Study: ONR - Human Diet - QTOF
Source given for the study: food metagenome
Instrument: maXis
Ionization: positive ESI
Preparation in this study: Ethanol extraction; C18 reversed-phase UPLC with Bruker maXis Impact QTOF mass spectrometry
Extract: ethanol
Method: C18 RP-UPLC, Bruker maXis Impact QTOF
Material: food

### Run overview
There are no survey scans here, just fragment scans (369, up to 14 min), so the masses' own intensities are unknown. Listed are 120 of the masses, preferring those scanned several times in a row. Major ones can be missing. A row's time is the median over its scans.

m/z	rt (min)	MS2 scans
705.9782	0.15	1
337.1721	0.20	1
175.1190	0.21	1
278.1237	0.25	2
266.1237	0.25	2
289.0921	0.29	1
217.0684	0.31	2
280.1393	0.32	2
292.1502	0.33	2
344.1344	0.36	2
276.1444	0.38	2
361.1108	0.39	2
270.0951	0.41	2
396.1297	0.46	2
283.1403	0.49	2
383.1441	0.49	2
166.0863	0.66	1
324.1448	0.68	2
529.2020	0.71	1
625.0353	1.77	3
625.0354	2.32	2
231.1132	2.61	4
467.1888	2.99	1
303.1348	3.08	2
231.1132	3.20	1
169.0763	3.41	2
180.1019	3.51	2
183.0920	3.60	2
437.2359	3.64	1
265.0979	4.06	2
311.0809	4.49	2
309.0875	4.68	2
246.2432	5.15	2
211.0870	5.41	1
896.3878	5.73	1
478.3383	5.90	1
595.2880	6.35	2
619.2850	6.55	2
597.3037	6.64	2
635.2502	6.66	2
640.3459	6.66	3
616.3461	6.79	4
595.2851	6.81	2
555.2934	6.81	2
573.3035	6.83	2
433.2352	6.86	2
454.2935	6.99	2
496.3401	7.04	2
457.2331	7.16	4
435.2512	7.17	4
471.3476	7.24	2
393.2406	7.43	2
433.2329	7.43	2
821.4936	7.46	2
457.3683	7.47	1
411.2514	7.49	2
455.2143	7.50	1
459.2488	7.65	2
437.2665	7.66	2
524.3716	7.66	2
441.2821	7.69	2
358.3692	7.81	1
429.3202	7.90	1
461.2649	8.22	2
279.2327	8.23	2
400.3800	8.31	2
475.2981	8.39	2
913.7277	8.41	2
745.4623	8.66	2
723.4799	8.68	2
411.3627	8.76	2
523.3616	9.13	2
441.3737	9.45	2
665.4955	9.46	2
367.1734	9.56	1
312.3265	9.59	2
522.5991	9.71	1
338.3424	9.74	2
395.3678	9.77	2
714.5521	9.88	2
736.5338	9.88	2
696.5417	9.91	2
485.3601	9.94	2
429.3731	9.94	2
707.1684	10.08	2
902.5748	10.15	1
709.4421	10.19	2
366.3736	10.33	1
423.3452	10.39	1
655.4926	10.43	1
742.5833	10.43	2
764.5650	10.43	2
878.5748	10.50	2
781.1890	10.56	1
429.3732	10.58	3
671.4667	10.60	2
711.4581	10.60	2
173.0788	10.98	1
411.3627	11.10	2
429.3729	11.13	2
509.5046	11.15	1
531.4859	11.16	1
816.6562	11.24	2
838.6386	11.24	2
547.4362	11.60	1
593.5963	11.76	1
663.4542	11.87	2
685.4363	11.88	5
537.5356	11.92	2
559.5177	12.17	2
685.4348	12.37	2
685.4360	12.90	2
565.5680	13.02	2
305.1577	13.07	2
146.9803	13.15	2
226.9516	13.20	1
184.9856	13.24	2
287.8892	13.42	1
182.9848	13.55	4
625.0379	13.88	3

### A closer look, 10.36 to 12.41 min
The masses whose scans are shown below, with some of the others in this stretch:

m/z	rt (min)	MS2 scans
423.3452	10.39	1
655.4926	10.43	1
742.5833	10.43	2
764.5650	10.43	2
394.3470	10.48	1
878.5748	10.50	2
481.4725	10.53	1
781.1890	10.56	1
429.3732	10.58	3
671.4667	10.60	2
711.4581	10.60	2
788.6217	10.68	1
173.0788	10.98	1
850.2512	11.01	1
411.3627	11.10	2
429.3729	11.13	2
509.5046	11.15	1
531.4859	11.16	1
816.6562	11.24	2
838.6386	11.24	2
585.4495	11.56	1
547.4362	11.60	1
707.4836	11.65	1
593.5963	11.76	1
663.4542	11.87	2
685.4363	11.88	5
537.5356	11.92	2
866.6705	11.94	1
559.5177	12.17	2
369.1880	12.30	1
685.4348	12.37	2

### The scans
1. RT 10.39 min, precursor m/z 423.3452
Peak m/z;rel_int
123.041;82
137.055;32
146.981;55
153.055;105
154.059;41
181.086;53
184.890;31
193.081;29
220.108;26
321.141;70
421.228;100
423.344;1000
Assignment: Ion formula probably C24H48NaO4+.

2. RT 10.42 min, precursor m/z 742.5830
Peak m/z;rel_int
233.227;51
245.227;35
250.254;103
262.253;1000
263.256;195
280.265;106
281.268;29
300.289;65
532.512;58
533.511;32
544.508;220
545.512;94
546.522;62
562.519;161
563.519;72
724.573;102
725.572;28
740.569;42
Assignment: Ion C42H80NO9+, likely [M+H]+ of C42H79NO9; structure open. Class: Sphingolipids.
Peak assignments: 233.227 C17H29+; 250.254 C17H32N+; 262.253 C18H32N+; 300.289 C18H38NO2+; 544.508 C36H66NO2+; 562.519 C36H68NO3+; 563.519 C40H67O+; 724.573 C42H78NO8+

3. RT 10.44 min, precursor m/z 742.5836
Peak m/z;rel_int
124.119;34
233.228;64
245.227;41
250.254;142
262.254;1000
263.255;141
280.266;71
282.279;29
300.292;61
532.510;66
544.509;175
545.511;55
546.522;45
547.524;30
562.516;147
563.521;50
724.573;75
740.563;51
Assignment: Ion C42H80NO9+, likely [M+H]+ of C42H79NO9; structure open. Class: Sphingolipids.
Peak assignments: 245.227 C18H29+; 250.254 C17H32N+; 262.254 C18H32N+; 532.510 C35H66NO2+; 544.509 C36H66NO2+; 546.522 C36H68NO2+; 724.573 C42H78NO8+

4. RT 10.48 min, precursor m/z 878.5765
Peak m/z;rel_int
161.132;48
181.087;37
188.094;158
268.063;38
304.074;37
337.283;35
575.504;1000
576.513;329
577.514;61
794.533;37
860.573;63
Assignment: [M+H]+ of C45H84NO13P; a weak lead is CCCCCC=CCC=CCCCCCCCC(=O)OC(COC(=O)CCCCCCCCCCCCCCC)COP(=O)(O)OCCNCC1(O)OCC(O)C(O)C1O or something close to it.
Peak assignments: 161.132 C12H17+; 575.504 C37H67O4+; 576.513 C33H71NO4P+

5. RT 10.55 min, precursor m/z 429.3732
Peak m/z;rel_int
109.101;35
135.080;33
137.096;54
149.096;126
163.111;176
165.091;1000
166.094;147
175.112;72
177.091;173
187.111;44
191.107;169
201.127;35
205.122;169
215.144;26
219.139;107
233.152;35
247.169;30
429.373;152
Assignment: Composition C29H49O2+; not identified further. Class: Prenol lipids.
Peak assignments: 137.096 C9H13O+; 149.096 C10H13O+; 163.111 C11H15O+; 165.091 C10H13O2+; 175.112 C12H15O+; 177.091 C11H13O2+; 187.111 C13H15O+; 191.107 C12H15O2+; 205.122 C13H17O2+; 219.139 C14H19O2+; 429.373 precursor

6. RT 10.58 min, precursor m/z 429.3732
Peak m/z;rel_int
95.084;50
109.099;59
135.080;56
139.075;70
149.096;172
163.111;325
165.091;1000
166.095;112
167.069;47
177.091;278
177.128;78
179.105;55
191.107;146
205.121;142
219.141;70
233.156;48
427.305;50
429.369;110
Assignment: Composition C29H49O2+; not identified further. Class: Prenol lipids.
Peak assignments: 135.080 C9H11O+; 139.075 C8H11O2+; 149.096 C10H13O+; 163.111 C11H15O+; 165.091 C10H13O2+; 177.091 C11H13O2+; 177.128 C12H17O+; 191.107 C12H15O2+; 429.369 precursor
Ranked candidates for C29H48O2 [M+H]+: Cc1c(C)c2c(c(C)c1O)CCC(C)(C=CCC(C)CCCC(C)CCCC(C)C)O2 (0.26); not listed (0.74)

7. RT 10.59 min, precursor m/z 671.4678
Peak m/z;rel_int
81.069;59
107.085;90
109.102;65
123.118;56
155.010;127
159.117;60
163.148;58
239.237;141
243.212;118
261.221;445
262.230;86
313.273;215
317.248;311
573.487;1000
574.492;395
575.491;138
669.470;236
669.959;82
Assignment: Ion C37H68O8P+, likely [M+H]+ of C37H67O8P; structure open.
Peak assignments: 81.069 C6H9+; 107.085 C8H11+; 109.102 C8H13+; 123.118 C9H15+; 155.010 C3H8O5P+; 159.117 C12H15+; 163.148 C12H19+; 239.237 C16H31O+; 261.221 C18H29O+; 313.273 C19H37O3+; 317.248 C21H33O2+; 573.487 C37H65O4+

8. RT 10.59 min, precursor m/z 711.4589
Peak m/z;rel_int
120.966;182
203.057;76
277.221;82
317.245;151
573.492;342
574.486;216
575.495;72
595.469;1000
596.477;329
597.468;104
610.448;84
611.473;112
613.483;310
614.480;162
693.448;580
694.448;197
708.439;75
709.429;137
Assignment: Mass differences fit H2O to 693.448, H3PO4 to 613.483.

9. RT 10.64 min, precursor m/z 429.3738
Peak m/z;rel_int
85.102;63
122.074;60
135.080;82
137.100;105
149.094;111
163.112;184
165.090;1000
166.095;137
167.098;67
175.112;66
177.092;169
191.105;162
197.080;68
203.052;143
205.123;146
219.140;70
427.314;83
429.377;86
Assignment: Composition C29H49O2+; not identified further. A better scan would help confirm this.
Peak assignments: 135.080 C9H11O+; 163.112 C11H15O+; 165.090 C10H13O2+; 175.112 C12H15O+; 177.092 C11H13O2+; 205.123 C13H17O2+; 429.377 precursor

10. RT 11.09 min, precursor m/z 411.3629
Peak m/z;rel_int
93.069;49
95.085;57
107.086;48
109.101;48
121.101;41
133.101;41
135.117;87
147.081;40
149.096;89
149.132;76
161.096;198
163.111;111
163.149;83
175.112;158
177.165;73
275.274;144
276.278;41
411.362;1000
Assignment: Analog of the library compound (CC(C)CCCC(C)C1CCC2C3=CC=C4CC(=O)CCC4(C)C3CCC21C); mass difference +28.0313, +C2H4. So [M+H]+ of C29H46O.
Peak assignments: 95.085 C7H11+; 107.086 C8H11+; 109.101 C8H13+; 121.101 C9H13+; 133.101 C10H13+; 135.117 C10H15+; 147.081 C10H11O+; 149.096 C10H13O+; 149.132 C11H17+; 161.096 C11H13O+; 163.111 C11H15O+; 163.149 C12H19+; 175.112 C12H15O+; 275.274 C20H35+; 411.362 precursor

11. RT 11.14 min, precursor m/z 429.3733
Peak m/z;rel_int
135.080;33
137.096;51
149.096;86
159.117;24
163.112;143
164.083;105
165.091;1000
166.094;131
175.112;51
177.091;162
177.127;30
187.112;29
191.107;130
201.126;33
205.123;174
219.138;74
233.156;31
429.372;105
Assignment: Ion C29H49O2+, likely [M+H]+ of C29H48O2; structure open. Class: Prenol lipids.
Peak assignments: 137.096 C9H13O+; 149.096 C10H13O+; 163.112 C11H15O+; 164.083 C10H12O2+•; 165.091 C10H13O2+; 175.112 C12H15O+; 177.091 C11H13O2+; 191.107 C12H15O2+; 205.123 C13H17O2+; 219.138 C14H19O2+; 429.372 precursor

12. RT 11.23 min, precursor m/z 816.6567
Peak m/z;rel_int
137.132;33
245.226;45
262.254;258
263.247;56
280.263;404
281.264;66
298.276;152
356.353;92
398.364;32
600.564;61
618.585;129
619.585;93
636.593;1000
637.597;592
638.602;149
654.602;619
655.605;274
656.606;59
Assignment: A weak lead: HexCer 40:1;O4, C46H89NO10, [M+H]+.
Peak assignments: 245.226 C18H29+; 262.254 C18H32N+; 280.263 C18H34NO+; 356.353 C22H46NO2+; 636.593 C40H78NO4+; 654.602 C40H80NO5+

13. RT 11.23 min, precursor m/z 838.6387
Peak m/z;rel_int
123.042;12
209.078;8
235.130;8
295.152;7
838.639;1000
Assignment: Comes out with scan 12, and the two masses fit one molecule, C46H89NO10, as [M+H]+ there and [M+Na]+ here. A weak lead: HexCer 40:1;O4, C46H89NO10, [M+Na]+. This ion alone may not settle the call.
Peak assignments: 123.042 C5H8NaO2+; 209.078 C9H14NaO4+; 235.130 C12H20NaO3+; 295.152 C14H24NaO5+; 838.639 precursor

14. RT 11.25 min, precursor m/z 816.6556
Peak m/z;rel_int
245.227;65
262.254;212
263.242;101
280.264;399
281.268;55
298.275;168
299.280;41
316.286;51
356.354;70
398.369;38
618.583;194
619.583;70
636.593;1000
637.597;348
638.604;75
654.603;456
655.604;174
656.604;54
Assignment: A weak lead: HexCer 40:1;O4, C46H89NO10, [M+H]+.
Peak assignments: 245.227 C18H29+; 280.264 C18H34NO+; 298.275 C18H36NO2+; 316.286 C18H38NO3+; 356.354 C22H46NO2+; 618.583 C40H76NO3+; 619.583 C44H75O+; 636.593 C40H78NO4+; 654.603 C40H80NO5+

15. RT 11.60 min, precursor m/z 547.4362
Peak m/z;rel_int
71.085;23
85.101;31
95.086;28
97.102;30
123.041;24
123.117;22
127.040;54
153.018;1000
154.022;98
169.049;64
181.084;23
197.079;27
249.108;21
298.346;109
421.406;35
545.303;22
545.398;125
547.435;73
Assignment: Ion C34H59O5+, likely [M+H]+ of C34H58O5; structure open. Class: Benzopyrans.
Peak assignments: 127.040 C6H7O3+; 153.018 C7H5O4+; 169.049 C8H9O4+; 547.435 precursor
Ranked candidates for C34H58O5 [M+H]+: 2,5,7-trihydroxy-2-pentacosyl-3H-chromen-4-one, CCCCCCCCCCCCCCCCCCCCCCCCCC1(O)CC(=O)c2c(O)cc(O)cc2O1 (0.49); not listed (0.51)

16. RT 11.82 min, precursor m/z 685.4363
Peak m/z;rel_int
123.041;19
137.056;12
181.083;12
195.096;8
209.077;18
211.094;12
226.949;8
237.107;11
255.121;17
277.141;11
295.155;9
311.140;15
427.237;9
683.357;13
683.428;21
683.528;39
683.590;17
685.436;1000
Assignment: Composition C42H63NaO4P+; not identified further. This ion alone may not settle the call.

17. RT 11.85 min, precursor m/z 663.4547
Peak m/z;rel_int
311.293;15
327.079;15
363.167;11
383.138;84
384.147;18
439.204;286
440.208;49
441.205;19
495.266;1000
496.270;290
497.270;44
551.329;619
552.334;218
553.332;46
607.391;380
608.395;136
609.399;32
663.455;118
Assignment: C42H63O4P, seen as [M+H]+. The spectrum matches Tris(2,4-di-tert-butylphenyl)phosphate, CC(C)(C)c1ccc(OP(=O)(Oc2ccc(C(C)(C)C)cc2C(C)(C)C)Oc2ccc(C(C)(C)C)cc2C(C)(C)C)c(C(C)(C)C)c1 (MSI level 2). A positional isomer or stereoisomer could give the same spectrum.
Peak assignments: 439.204 C26H32O4P+; 495.266 C30H40O4P+; 551.329 C34H48O4P+; 607.391 C38H56O4P+; 663.455 precursor

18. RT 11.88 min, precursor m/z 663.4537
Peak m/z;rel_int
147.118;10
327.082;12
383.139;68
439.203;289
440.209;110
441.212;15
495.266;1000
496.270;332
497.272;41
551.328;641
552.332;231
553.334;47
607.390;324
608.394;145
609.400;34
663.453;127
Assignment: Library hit: Tris(2,4-di-tert-butylphenyl)phosphate; C42H63O4P; [M+H]+; CC(C)(C)c1ccc(OP(=O)(Oc2ccc(C(C)(C)C)cc2C(C)(C)C)Oc2ccc(C(C)(C)C)cc2C(C)(C)C)c(C(C)(C)C)c1. (Organic phosphoric acids and derivatives).
Peak assignments: 383.139 C22H24O4P+; 439.203 C26H32O4P+; 495.266 C30H40O4P+; 551.328 C34H48O4P+; 607.390 C38H56O4P+; 663.453 precursor

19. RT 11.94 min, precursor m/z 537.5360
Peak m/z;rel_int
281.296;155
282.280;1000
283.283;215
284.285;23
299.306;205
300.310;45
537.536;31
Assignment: [M+H]+ of C34H68N2O2; a weak lead is N-[2-(hexadecanoylamino)ethyl]hexadecanamide, CCCCCCCCCCCCCCCC(=O)NCCNC(=O)CCCCCCCCCCCCCCC or something close to it. Class: Fatty Acyls.
Peak assignments: 281.296 C18H37N2+; 282.280 C18H36NO+; 299.306 C18H39N2O+; 537.536 precursor

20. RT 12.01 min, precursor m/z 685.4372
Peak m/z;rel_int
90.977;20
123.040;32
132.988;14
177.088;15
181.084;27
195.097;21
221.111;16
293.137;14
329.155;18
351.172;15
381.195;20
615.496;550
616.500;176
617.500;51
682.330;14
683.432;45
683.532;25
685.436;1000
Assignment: Comes out with scan 17, and together they fit one molecule, C42H63O4P, as [M+H]+ there and [M+Na]+ here. That would make the ion C42H63NaO4P+.

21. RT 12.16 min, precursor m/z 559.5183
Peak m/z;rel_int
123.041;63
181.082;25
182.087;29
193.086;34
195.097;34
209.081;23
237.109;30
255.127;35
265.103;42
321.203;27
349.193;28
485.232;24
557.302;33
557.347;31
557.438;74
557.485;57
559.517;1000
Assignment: Ion formula probably C36H67N2O2+. A better scan would help confirm this.

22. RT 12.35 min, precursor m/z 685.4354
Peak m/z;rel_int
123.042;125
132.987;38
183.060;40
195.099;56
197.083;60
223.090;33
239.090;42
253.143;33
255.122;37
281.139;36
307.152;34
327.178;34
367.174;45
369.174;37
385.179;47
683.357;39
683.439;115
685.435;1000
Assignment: Reads as siloxane background ion. A better scan would help confirm this.

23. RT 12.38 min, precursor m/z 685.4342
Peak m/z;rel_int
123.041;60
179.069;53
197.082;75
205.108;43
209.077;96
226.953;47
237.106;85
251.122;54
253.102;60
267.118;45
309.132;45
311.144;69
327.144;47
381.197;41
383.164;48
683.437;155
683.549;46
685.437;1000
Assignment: Reads as siloxane background ion. A better scan would help confirm this.

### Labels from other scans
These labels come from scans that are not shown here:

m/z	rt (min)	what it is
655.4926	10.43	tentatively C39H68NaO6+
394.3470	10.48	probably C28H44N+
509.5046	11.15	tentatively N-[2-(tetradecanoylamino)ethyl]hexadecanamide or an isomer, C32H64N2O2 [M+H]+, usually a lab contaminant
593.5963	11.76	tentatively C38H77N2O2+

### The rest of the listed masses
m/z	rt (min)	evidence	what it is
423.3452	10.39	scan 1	tentatively C24H48NaO4+
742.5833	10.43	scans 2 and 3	probably C42H79NO9 [M+H]+
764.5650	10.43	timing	probably [M+Na]+ of the molecule that gives 742.5833 (C42H79NO9)
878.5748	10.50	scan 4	tentatively CCCCCC=CCC=CCCCCCCCC(=O)OC(COC(=O)CCCCCCCCCCCCCCC)COP(=O)(O)OCCNCC1(O)OCC(O)C(O)C1O or an isomer, C45H84NO13P [M+H]+
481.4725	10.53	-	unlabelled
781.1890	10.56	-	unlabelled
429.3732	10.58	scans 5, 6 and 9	C29H49O2+
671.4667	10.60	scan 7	probably C37H67O8P [M+H]+
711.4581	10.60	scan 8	unlabelled
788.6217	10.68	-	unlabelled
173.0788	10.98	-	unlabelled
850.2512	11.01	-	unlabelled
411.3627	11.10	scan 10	probably C29H46O [M+H]+
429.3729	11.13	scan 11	probably C29H48O2 [M+H]+
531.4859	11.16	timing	probably [M+Na]+ of the molecule that gives 509.5046 (C32H64N2O2), usually a lab contaminant
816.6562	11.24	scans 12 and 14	tentatively HexCer 40:1;O4, C46H89NO10 [M+H]+
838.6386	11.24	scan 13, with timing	probably [M+Na]+ of the molecule that gives 816.6562 (tentatively HexCer 40:1;O4)
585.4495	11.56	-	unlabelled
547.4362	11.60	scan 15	probably C34H58O5 [M+H]+
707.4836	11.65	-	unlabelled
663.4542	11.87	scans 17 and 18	putatively Tris(2,4-di-tert-butylphenyl)phosphate, C42H63O4P [M+H]+, usually a lab contaminant
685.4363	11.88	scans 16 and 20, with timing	probably [M+Na]+ of the molecule that gives 663.4542 (putatively Tris(2,4-di-tert-butylphenyl)phosphate), usually a lab contaminant
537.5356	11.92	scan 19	tentatively N-[2-(hexadecanoylamino)ethyl]hexadecanamide or an isomer, C34H68N2O2 [M+H]+, usually a lab contaminant
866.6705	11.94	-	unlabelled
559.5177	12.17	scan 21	tentatively C36H67N2O2+
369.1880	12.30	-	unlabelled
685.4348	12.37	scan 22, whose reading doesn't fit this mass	unlabelled

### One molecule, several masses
- At 10.43 min, 2 masses probably come from one molecule, C42H79NO9: 742.5833 [M+H]+ and 764.5650 [M+Na]+.
- At 11.15 min, 2 masses probably come from one molecule, tentatively N-[2-(tetradecanoylamino)ethyl]hexadecanamide or an isomer (C32H64N2O2), usually a lab contaminant: 509.5046 [M+H]+ and 531.4859 [M+Na]+.
- At 11.24 min, 2 masses probably come from one molecule, tentatively HexCer 40:1;O4 (C46H89NO10): 816.6562 [M+H]+ and 838.6386 [M+Na]+.
- At 11.87 min, 2 masses probably come from one molecule, putatively Tris(2,4-di-tert-butylphenyl)phosphate (C42H63O4P), usually a lab contaminant: 663.4542 [M+H]+ and 685.4363 [M+Na]+.